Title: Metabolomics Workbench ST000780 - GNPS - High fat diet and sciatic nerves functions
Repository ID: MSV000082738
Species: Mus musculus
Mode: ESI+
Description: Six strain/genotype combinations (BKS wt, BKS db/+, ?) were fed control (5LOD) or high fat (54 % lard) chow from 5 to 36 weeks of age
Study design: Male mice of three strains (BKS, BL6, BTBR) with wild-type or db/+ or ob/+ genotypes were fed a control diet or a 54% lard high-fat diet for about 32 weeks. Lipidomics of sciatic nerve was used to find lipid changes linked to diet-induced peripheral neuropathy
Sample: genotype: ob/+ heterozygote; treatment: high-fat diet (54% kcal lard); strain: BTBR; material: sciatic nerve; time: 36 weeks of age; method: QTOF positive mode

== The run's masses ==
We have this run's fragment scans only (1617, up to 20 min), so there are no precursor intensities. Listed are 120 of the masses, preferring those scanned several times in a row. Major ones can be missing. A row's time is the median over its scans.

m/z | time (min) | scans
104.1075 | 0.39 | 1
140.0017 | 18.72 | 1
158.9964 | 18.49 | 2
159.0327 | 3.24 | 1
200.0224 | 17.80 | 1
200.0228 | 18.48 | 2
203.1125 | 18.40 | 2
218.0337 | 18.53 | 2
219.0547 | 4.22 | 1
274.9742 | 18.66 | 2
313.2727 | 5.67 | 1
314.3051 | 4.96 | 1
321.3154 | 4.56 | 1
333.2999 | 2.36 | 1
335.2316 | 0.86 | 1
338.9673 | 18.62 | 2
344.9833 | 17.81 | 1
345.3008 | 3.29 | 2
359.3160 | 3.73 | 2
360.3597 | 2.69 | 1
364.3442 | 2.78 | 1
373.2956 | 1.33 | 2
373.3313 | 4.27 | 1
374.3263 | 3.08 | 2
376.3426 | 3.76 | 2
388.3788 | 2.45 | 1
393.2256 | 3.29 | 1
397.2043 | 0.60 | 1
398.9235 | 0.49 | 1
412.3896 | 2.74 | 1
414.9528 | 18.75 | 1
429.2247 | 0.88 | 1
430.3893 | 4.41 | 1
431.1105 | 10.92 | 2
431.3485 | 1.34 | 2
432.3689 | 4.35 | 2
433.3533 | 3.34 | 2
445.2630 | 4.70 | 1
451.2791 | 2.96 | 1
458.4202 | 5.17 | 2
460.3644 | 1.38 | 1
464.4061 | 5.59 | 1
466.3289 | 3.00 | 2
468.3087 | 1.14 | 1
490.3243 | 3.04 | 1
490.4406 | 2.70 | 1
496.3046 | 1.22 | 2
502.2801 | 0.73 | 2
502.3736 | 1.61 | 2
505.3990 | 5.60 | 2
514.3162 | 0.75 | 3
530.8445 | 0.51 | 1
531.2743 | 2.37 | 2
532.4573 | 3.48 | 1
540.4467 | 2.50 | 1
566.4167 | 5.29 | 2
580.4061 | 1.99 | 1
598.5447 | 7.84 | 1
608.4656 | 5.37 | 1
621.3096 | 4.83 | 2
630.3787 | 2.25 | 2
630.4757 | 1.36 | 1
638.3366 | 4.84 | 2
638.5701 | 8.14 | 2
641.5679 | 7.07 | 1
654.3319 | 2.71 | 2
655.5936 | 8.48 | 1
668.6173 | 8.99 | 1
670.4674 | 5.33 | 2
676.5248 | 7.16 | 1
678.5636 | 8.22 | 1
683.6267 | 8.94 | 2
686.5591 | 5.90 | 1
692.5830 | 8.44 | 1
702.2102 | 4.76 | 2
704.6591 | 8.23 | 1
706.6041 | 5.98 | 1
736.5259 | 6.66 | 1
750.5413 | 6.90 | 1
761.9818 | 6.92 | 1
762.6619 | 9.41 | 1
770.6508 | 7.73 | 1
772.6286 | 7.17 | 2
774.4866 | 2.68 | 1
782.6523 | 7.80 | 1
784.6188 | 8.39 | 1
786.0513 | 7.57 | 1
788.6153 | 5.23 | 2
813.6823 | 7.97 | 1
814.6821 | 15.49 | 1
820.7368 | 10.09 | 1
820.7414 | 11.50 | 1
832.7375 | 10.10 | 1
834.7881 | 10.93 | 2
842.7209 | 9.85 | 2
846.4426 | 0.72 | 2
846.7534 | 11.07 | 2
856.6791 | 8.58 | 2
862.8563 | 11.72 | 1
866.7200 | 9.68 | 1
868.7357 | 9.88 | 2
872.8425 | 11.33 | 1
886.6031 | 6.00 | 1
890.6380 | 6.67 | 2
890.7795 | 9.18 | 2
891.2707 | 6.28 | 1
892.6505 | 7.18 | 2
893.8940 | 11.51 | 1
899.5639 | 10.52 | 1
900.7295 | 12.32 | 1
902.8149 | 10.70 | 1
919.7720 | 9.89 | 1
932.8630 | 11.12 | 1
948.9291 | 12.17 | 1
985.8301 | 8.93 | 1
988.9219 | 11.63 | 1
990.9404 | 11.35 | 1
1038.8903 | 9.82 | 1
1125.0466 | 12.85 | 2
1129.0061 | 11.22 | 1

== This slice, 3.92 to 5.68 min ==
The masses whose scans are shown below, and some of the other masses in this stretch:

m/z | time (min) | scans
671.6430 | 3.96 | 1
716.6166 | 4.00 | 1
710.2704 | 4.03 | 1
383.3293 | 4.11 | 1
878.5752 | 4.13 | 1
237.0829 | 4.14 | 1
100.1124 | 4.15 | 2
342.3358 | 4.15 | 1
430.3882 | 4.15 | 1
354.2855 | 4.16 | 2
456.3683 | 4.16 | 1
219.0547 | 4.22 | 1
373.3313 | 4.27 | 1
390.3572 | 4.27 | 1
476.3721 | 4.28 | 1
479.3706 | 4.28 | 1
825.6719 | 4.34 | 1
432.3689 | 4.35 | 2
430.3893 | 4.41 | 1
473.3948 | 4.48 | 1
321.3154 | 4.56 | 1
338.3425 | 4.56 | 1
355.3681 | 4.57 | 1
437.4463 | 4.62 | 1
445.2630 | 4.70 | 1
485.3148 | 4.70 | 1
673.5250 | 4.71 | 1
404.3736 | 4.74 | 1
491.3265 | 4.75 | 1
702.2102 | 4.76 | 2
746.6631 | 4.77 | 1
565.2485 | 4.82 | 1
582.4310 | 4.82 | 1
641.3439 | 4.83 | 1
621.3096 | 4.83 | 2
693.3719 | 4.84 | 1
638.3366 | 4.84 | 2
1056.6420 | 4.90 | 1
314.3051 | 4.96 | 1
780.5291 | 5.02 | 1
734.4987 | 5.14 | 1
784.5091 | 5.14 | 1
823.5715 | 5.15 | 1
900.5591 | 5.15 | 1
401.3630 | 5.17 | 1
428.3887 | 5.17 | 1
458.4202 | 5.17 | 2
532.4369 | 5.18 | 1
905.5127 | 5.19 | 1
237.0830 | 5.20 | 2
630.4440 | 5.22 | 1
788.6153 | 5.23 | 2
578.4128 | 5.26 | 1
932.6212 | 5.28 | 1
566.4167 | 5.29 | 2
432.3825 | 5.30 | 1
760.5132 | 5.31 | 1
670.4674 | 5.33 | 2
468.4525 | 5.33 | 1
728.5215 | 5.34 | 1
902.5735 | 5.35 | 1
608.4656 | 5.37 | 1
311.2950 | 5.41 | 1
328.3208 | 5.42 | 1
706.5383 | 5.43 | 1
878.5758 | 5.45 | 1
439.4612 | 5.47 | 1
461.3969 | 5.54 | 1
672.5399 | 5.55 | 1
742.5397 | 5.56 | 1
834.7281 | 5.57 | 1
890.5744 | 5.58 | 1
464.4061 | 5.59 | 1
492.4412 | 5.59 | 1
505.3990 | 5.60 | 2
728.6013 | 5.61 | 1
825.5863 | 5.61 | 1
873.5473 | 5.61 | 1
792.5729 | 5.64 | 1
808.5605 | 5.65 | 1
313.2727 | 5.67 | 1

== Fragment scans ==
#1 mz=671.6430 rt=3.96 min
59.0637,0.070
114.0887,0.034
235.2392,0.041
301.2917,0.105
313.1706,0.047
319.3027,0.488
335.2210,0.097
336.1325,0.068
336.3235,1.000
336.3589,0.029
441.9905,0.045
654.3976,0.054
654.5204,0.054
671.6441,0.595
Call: Best ion formula, uncertain: C44H83N2O2+. This ion alone may not settle the call.

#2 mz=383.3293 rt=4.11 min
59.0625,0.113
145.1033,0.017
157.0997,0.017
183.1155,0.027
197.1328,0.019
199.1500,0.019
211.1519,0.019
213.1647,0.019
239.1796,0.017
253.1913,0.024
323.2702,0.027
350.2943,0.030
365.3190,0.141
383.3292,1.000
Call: Composition C27H43O+; not identified further.

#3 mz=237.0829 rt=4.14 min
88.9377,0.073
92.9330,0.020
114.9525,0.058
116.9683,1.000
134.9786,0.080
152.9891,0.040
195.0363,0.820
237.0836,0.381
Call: Reads as inorganic or metal-containing ion.

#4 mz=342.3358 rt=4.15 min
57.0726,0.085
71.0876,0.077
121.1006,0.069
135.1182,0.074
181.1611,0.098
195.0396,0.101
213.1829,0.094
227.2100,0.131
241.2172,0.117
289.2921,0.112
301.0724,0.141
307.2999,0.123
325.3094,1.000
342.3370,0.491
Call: Composition C21H44NO2+; not identified further.
Annotated peaks: 121.1006: C9H13+ | 135.1182: C10H15+ | 241.2172: C15H29O2+ loss of C6H15N | 307.2999: C21H39O+ loss of H2O + NH3 | 325.3094: C21H41O2+ loss of NH3 | 342.3370: C21H44NO2+ (precursor)

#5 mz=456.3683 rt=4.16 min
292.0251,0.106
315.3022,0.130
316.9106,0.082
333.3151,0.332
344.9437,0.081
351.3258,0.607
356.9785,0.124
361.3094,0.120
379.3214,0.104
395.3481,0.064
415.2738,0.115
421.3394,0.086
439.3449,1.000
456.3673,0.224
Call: C26H50NO5+; most likely C26H46O5 as [M+NH4]+. No structure assigned.
Annotated peaks: 333.3151: C23H41O+ loss of C3H9NO4 | 351.3258: C23H43O2+ loss of C3H7NO3 | 361.3094: C24H41O2+ | 379.3214: C24H43O3+ loss of C2H7NO2 | 439.3449: C26H47O5+ loss of NH3 | 456.3673: C26H50NO5+ (precursor)
Structure candidates for C26H46O5 [M+NH4]+, most likely first: CCCCCCCCCCCCCCCCCC=C1CC(CO)(COC(C)=O)OC1=O, p=0.46 | none of these, p=0.54

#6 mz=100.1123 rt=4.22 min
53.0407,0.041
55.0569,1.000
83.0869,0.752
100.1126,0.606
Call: Composition C6H14N+; not identified further.

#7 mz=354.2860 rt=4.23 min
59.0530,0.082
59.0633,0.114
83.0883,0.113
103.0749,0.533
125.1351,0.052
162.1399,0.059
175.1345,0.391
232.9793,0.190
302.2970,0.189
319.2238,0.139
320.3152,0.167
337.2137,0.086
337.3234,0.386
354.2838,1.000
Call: Best ion formula, uncertain: C17H40NO6+. A better scan would help confirm this.

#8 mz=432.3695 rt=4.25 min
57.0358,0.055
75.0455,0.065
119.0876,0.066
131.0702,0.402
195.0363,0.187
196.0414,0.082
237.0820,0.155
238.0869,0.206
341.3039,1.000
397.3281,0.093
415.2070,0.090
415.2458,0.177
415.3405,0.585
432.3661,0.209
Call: Best ion formula, uncertain: C24H50NO5+.
Annotated peaks: 131.0702: C6H11O3+ | 341.3039: C21H41O3+ loss of C3H9NO2 | 415.3405: C24H47O5+ loss of NH3 | 432.3661: C24H50NO5+ (precursor)

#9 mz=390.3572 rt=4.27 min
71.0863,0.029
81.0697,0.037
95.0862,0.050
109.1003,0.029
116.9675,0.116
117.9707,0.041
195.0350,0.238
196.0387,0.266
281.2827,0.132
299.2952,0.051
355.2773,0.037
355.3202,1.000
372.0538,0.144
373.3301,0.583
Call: Composition C22H48NO4+; not identified further.
Annotated peaks: 95.0862: C7H11+ | 281.2827: C19H37O+ | 299.2952: C19H39O2+ loss of C3H9NO2 | 355.3202: C22H43O3+ loss of H2O + NH3 | 373.3301: C22H45O4+ loss of NH3

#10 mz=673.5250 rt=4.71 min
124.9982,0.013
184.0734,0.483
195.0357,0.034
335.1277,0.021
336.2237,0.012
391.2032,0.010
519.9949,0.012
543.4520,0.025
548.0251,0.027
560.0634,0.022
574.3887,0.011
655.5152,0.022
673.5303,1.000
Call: Lipid: SM 32:2;O2 (C37H73N2O6P, [M+H]+).
Annotated peaks: 184.0734: C5H15NO4P+ | 655.5152: C37H72N2O5P+ loss of H2O | 673.5303: C37H74N2O6P+ (precursor)

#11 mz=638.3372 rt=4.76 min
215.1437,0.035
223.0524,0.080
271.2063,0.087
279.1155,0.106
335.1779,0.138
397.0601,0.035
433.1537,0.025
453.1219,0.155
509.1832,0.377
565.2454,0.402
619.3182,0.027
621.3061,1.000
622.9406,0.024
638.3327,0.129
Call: Best ion formula, uncertain: C33H54NO7P2+.
Annotated peaks: 223.0524: C11H12O3P+ | 271.2063: C19H27O+ | 453.1219: C21H27O7P2+ loss of C12H27N | 509.1832: C25H35O7P2+ loss of C8H19N | 565.2454: C29H43O7P2+ loss of C4H11N | 638.3327: C33H54NO7P2+ (precursor)
Structure candidates for C33H50O7P2 [M+NH4]+, most likely first: CC(C)(C)c1ccc(OP2OCC3(CO2)COP(=O)(Oc2ccc(C(C)(C)C)cc2C(C)(C)C)OC3)c(C(C)(C)C)c1, p=0.39 | none of these, p=0.61

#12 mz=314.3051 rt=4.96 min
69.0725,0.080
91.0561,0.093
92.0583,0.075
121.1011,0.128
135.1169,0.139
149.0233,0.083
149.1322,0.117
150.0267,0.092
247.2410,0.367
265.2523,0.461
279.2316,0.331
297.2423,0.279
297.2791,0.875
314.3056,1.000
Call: Composition C19H40NO2+; not identified further.
Annotated peaks: 121.1011: C9H13+ | 135.1169: C10H15+ | 149.1322: C11H17+ | 247.2410: C18H31+ | 265.2523: C18H33O+ | 297.2791: C19H37O2+ loss of NH3 | 314.3056: C19H40NO2+ (precursor)

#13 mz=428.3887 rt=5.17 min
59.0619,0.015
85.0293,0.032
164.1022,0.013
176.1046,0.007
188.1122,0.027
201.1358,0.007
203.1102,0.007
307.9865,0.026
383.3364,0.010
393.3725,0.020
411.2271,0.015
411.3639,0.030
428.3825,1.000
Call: Losses from the precursor: NH3 to 411.3639. Fragments with one fitting formula: 85.0293 C4H5O2+. No confident formula. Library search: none.

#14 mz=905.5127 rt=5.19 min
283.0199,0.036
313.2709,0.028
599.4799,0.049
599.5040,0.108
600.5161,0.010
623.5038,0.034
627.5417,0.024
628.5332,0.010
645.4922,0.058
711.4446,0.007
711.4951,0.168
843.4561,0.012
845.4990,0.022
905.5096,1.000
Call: Likely the lipid PI 38:6 (C47H79O13P, [M+Na]+).

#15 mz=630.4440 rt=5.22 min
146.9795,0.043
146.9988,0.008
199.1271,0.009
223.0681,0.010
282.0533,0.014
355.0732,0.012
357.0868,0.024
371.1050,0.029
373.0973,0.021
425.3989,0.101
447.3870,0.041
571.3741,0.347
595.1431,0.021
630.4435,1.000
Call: C32H66NNaO7P+; most likely C32H66NO7P as [M+Na]+. No structure assigned. Likely class: Glycerophospholipids.
Annotated peaks: 425.3989: C27H53O3+ | 447.3870: C29H51O3+ | 571.3741: C29H57NaO7P+ loss of C3H9N | 630.4435: C32H66NNaO7P+ (precursor)

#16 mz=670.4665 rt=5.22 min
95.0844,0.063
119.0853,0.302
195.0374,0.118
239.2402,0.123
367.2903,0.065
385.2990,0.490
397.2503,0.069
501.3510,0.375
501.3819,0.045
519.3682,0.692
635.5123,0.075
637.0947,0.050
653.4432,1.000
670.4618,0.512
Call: Losses from the precursor: NH3 to 653.4432. Fragments with one fitting formula: 119.0853 C9H11+. No confident formula. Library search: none.

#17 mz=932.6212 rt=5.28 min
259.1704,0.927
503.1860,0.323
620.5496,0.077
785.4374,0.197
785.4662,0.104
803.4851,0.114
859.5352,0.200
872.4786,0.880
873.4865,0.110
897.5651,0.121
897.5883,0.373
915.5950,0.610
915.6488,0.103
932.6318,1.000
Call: Losses from the precursor: NH3 to 915.5950, H2O + NH3 to 897.5883. No confident formula. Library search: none.

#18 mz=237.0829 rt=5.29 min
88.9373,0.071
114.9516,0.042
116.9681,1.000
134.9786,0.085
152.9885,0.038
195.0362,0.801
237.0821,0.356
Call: Reads as inorganic or metal-containing ion.

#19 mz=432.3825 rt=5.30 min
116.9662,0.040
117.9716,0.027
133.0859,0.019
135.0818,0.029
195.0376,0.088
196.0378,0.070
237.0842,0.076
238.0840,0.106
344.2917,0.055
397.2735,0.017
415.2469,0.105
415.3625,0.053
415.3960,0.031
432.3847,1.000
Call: Best ion formula, uncertain: C26H51NNaO2+. This ion alone may not settle the call.

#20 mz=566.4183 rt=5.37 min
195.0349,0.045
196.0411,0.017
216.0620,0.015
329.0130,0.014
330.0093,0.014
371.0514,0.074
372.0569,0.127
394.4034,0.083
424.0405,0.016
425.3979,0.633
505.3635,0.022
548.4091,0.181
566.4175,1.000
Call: Fragments are those of a lysophosphatidylethanolamine. Mass fits LPE 24:0, C29H60NO7P, as [M+H]+.
Annotated peaks: 394.4034: C26H52NO+ loss of C3H9O6P | 425.3979: C27H53O3+ loss of C2H8NO4P | 548.4091: C29H59NO6P+ loss of H2O | 566.4175: C29H61NO7P+ (precursor)

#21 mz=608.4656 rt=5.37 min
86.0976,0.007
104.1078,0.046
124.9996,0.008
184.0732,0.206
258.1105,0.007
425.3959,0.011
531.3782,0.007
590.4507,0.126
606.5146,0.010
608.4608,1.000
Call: Level 3: LPC 24:0 | C32H66NO7P | [M+H]+.
Annotated peaks: 104.1078: C5H14NO+ | 184.0732: C5H15NO4P+ | 608.4608: C32H67NO7P+ (precursor)

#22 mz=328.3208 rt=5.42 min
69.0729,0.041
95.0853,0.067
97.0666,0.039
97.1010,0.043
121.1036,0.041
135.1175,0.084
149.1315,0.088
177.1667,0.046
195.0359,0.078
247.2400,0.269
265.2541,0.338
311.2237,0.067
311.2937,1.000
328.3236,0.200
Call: Composition C20H42NO2+; not identified further. This ion alone may not settle the call.
Annotated peaks: 95.0853: C7H11+ | 97.1010: C7H13+ | 135.1175: C10H15+ | 265.2541: C18H33O+ | 311.2937: C20H39O2+ loss of NH3 | 328.3236: C20H42NO2+ (precursor)

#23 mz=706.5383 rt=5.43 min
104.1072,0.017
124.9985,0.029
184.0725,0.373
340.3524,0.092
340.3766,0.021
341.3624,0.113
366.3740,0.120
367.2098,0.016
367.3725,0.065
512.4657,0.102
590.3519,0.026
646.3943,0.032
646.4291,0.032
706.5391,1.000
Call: phosphatidylcholine; PC 30:0; C38H76NO8P; [M+H]+. Sum composition; the individual chains are not resolved.
Annotated peaks: 104.1072: C5H14NO+ | 184.0725: C5H15NO4P+ | 366.3740: C24H48NO+ | 512.4657: C31H62NO4+ loss of C7H15O4P | 706.5391: C38H77NO8P+ (precursor)

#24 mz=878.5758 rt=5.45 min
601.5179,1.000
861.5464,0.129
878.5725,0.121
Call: C45H85NO13P+; most likely C45H81O13P as [M+NH4]+. No structure assigned. Likely class: Glycerophospholipids.
Annotated peaks: 601.5179: C39H69O4+ | 861.5464: C45H82O13P+ loss of NH3 | 878.5725: C45H85NO13P+ (precursor)

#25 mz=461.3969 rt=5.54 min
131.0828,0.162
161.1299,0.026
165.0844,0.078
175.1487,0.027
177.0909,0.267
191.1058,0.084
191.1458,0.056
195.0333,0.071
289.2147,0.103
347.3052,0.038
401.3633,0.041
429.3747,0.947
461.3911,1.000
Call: Best ion formula, uncertain: C30H53O3+.
Annotated peaks: 177.0909: C11H13O2+ | 191.1058: C12H15O2+ | 289.2147: C19H29O2+ loss of C11H24O | 429.3747: C29H49O2+ loss of CH4O
Structure candidates for C30H52O3 [M+H]+, most likely first: COCc1c(C)c2c(c(C)c1O)CCC(C)(CCCC(C)CCCC(C)CCCC(C)C)O2, p=0.25 | COCc1c(C)c(C)c(O)c2c1OC(C)(CCCC(C)CCCC(C)CCCC(C)C)CC2, p=0.12 | COC1CCC(C)C2CCC3(C)C(C(C)CCCC(C)C)CCC3C2C=CCCOC(=O)C1, p=0.05 | none of these, p=0.58

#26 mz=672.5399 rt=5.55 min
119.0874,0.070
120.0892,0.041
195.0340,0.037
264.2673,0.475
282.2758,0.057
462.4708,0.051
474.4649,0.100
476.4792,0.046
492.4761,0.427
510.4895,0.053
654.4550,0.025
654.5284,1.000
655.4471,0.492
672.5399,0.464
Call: Level 3: HexCer 18:1;O2/14:0 | C38H73NO8 | [M+H]+. Double-bond positions are not determined.
Annotated peaks: 264.2673: C18H34N+ | 462.4708: C31H60NO+ | 474.4649: C32H60NO+ loss of C6H14O7 | 492.4761: C32H62NO2+ loss of C6H12O6 | 510.4895: C32H64NO3+ loss of C6H10O5 | 654.5284: C38H72NO7+ loss of H2O | 672.5399: C38H74NO8+ (precursor)

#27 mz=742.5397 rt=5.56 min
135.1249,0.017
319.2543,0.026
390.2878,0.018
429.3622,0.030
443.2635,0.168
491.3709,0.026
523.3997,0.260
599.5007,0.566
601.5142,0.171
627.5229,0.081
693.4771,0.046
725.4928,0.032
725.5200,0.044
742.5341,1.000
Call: Level 3: PE 36:3 | C41H76NO8P | [M+H]+.
Annotated peaks: 491.3709: C30H51O5+ | 742.5341: C41H77NO8P+ (precursor)

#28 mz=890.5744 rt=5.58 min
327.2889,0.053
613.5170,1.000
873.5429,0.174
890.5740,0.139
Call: C46H85NO13P+; most likely C46H81O13P as [M+NH4]+. No structure assigned.
Annotated peaks: 327.2889: C20H39O3+ | 890.5740: C46H85NO13P+ (precursor)

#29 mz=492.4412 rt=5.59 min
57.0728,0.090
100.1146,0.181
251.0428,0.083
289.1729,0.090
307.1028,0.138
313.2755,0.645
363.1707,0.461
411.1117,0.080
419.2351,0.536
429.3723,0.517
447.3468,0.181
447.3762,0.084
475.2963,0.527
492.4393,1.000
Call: Best ion formula, uncertain: C31H58NO3+.

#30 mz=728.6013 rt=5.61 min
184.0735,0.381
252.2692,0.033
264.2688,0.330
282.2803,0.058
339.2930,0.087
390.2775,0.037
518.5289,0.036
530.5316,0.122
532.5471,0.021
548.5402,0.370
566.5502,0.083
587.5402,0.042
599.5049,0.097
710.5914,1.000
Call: Lipid: HexCer 18:1;O2/18:0 (C42H81NO8, [M+H]+).
Annotated peaks: 264.2688: C18H34N+ | 282.2803: C18H36NO+ | 530.5316: C36H68NO+ loss of C6H14O7 | 548.5402: C36H70NO2+ loss of C6H12O6 | 566.5502: C36H72NO3+ loss of C6H10O5 | 587.5402: C39H71O3+ | 599.5049: C39H67O4+ | 710.5914: C42H80NO7+ loss of H2O

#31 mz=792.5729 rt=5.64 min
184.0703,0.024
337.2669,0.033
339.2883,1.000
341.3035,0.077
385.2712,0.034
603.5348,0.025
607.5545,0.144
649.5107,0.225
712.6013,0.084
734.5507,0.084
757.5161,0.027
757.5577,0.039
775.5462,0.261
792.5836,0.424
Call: C42H83NO10P+; most likely C42H79O10P as [M+NH4]+. No structure assigned.
Annotated peaks: 339.2883: C21H39O3+ | 341.3035: C21H41O3+ | 775.5462: C42H80O10P+ loss of NH3 | 792.5836: C42H83NO10P+ (precursor)

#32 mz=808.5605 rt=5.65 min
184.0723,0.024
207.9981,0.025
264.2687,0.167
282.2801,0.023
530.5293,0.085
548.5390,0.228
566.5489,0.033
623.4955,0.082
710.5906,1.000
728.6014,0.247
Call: C42H82NO11S+; most likely C42H81NO11S as [M+H]+. No structure assigned. Likely class: Sphingolipids.
Annotated peaks: 264.2687: C18H34N+ | 530.5293: C36H68NO+ | 548.5390: C36H70NO2+ | 623.4955: C34H71O7S+ loss of C8H11NO4 | 710.5906: C42H80NO7+ loss of H2O4S | 728.6014: C42H82NO8+ loss of SO3
Structure candidates for C42H81NO11S [M+H]+, most likely first: CCCCCCCCCCCCCC=CC(O)C(COC1OC(CO)C(OS(=O)(=O)O)C(O)C1O)NC(=O)CCCCCCCCCCCCCCCCC, p=0.23 | CCCCCC=CC(O)C(COC1OC(CO)C(O)C(OSOOO)C1O)NC(=O)CCCCCCCCCCCCCCCCCCCCCCCCC, p=0.04 | none of these, p=0.73

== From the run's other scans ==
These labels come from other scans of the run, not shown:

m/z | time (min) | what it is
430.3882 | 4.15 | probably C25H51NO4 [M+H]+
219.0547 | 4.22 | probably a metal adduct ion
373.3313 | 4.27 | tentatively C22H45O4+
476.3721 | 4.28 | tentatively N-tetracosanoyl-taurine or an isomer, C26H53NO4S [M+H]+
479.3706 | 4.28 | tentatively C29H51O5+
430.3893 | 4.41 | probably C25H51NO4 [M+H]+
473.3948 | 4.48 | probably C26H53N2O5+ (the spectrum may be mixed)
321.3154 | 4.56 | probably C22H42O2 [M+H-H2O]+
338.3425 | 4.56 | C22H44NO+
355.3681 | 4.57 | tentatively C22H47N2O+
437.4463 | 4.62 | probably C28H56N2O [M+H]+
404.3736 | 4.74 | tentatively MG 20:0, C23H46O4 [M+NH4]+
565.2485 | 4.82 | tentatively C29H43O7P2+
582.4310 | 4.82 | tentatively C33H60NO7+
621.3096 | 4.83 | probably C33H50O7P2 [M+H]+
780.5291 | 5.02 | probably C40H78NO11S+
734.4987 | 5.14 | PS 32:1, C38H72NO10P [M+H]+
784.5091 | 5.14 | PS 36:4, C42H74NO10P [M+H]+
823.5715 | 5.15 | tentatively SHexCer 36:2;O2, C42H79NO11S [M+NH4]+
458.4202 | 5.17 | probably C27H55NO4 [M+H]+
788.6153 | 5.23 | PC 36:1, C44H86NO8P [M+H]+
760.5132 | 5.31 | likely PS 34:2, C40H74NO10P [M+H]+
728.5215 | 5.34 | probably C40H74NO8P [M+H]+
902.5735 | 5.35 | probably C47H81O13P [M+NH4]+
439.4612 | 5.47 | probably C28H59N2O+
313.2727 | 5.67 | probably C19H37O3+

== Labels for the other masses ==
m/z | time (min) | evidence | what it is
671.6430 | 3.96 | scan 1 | tentatively C44H83N2O2+
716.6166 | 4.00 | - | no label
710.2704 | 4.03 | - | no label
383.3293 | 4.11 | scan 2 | probably C27H43O+
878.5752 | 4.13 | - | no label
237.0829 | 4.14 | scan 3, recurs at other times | probably an inorganic or metal-containing ion (perhaps background, or a peak's tail)
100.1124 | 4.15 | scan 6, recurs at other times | probably C6H14N+ (perhaps background, or a peak's tail)
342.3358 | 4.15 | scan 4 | C21H44NO2+
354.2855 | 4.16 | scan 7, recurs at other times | tentatively C17H40NO6+ (perhaps background, or a peak's tail)
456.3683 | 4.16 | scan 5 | probably C26H46O5 [M+NH4]+
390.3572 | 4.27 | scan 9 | C22H48NO4+
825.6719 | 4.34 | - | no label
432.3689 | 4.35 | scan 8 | tentatively C24H50NO5+
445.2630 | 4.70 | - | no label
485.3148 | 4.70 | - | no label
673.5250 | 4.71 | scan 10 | SM 32:2;O2, C37H73N2O6P [M+H]+
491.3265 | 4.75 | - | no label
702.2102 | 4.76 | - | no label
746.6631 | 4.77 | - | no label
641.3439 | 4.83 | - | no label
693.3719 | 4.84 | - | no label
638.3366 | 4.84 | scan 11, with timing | probably [M+NH4]+ of the molecule that gives 621.3096 (C33H50O7P2)
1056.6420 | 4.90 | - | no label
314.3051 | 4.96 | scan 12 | C19H40NO2+
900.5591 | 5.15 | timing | probably [M+NH4]+ of the molecule that gives 905.5127 (likely PI 38:6)
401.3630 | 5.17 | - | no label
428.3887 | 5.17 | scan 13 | no label
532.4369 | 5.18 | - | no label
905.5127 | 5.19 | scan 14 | likely PI 38:6, C47H79O13P [M+Na]+
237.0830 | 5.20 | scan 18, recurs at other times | probably an inorganic or metal-containing ion (perhaps background, or a peak's tail)
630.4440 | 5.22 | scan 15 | probably C32H66NO7P [M+Na]+
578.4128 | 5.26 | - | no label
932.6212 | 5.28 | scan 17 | no label
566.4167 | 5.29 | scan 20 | LPE 24:0, C29H60NO7P [M+H]+
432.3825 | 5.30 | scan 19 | tentatively C26H51NNaO2+
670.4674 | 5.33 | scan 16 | no label
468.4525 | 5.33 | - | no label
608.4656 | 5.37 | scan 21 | LPC 24:0, C32H66NO7P [M+H]+
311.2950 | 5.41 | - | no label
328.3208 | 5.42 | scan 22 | probably C20H42NO2+
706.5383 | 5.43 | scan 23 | PC 30:0, C38H76NO8P [M+H]+
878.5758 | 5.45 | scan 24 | probably C45H81O13P [M+NH4]+
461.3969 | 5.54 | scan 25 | tentatively C30H53O3+
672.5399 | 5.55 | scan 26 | HexCer 18:1;O2/14:0, C38H73NO8 [M+H]+
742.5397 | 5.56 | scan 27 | PE 36:3, C41H76NO8P [M+H]+
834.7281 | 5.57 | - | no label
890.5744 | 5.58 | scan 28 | probably C46H81O13P [M+NH4]+
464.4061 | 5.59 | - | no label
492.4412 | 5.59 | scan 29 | tentatively C31H58NO3+
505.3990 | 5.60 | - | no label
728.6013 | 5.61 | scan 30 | HexCer 18:1;O2/18:0, C42H81NO8 [M+H]+
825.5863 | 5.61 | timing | probably [M+NH4]+ of the molecule that gives 808.5605 (C42H81NO11S)
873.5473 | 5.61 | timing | probably [M+H]+ of the molecule that gives 890.5744 (C46H81O13P)
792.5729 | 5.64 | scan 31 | probably C42H79O10P [M+NH4]+
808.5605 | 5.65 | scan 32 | probably C42H81NO11S [M+H]+

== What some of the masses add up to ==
- At 4.83 min, 2 masses probably come from one molecule, C33H50O7P2: 621.3096 [M+H]+ and 638.3366 [M+NH4]+.
- At 5.19 min, 2 masses probably come from one molecule, likely PI 38:6 (C47H79O13P): 905.5127 [M+Na]+ and 900.5591 [M+NH4]+.
- At 5.58 min, 2 masses probably come from one molecule, C46H81O13P: 890.5744 [M+NH4]+ and 873.5473 [M+H]+.
- At 5.65 min, 2 masses probably come from one molecule, C42H81NO11S: 808.5605 [M+H]+ and 825.5863 [M+NH4]+.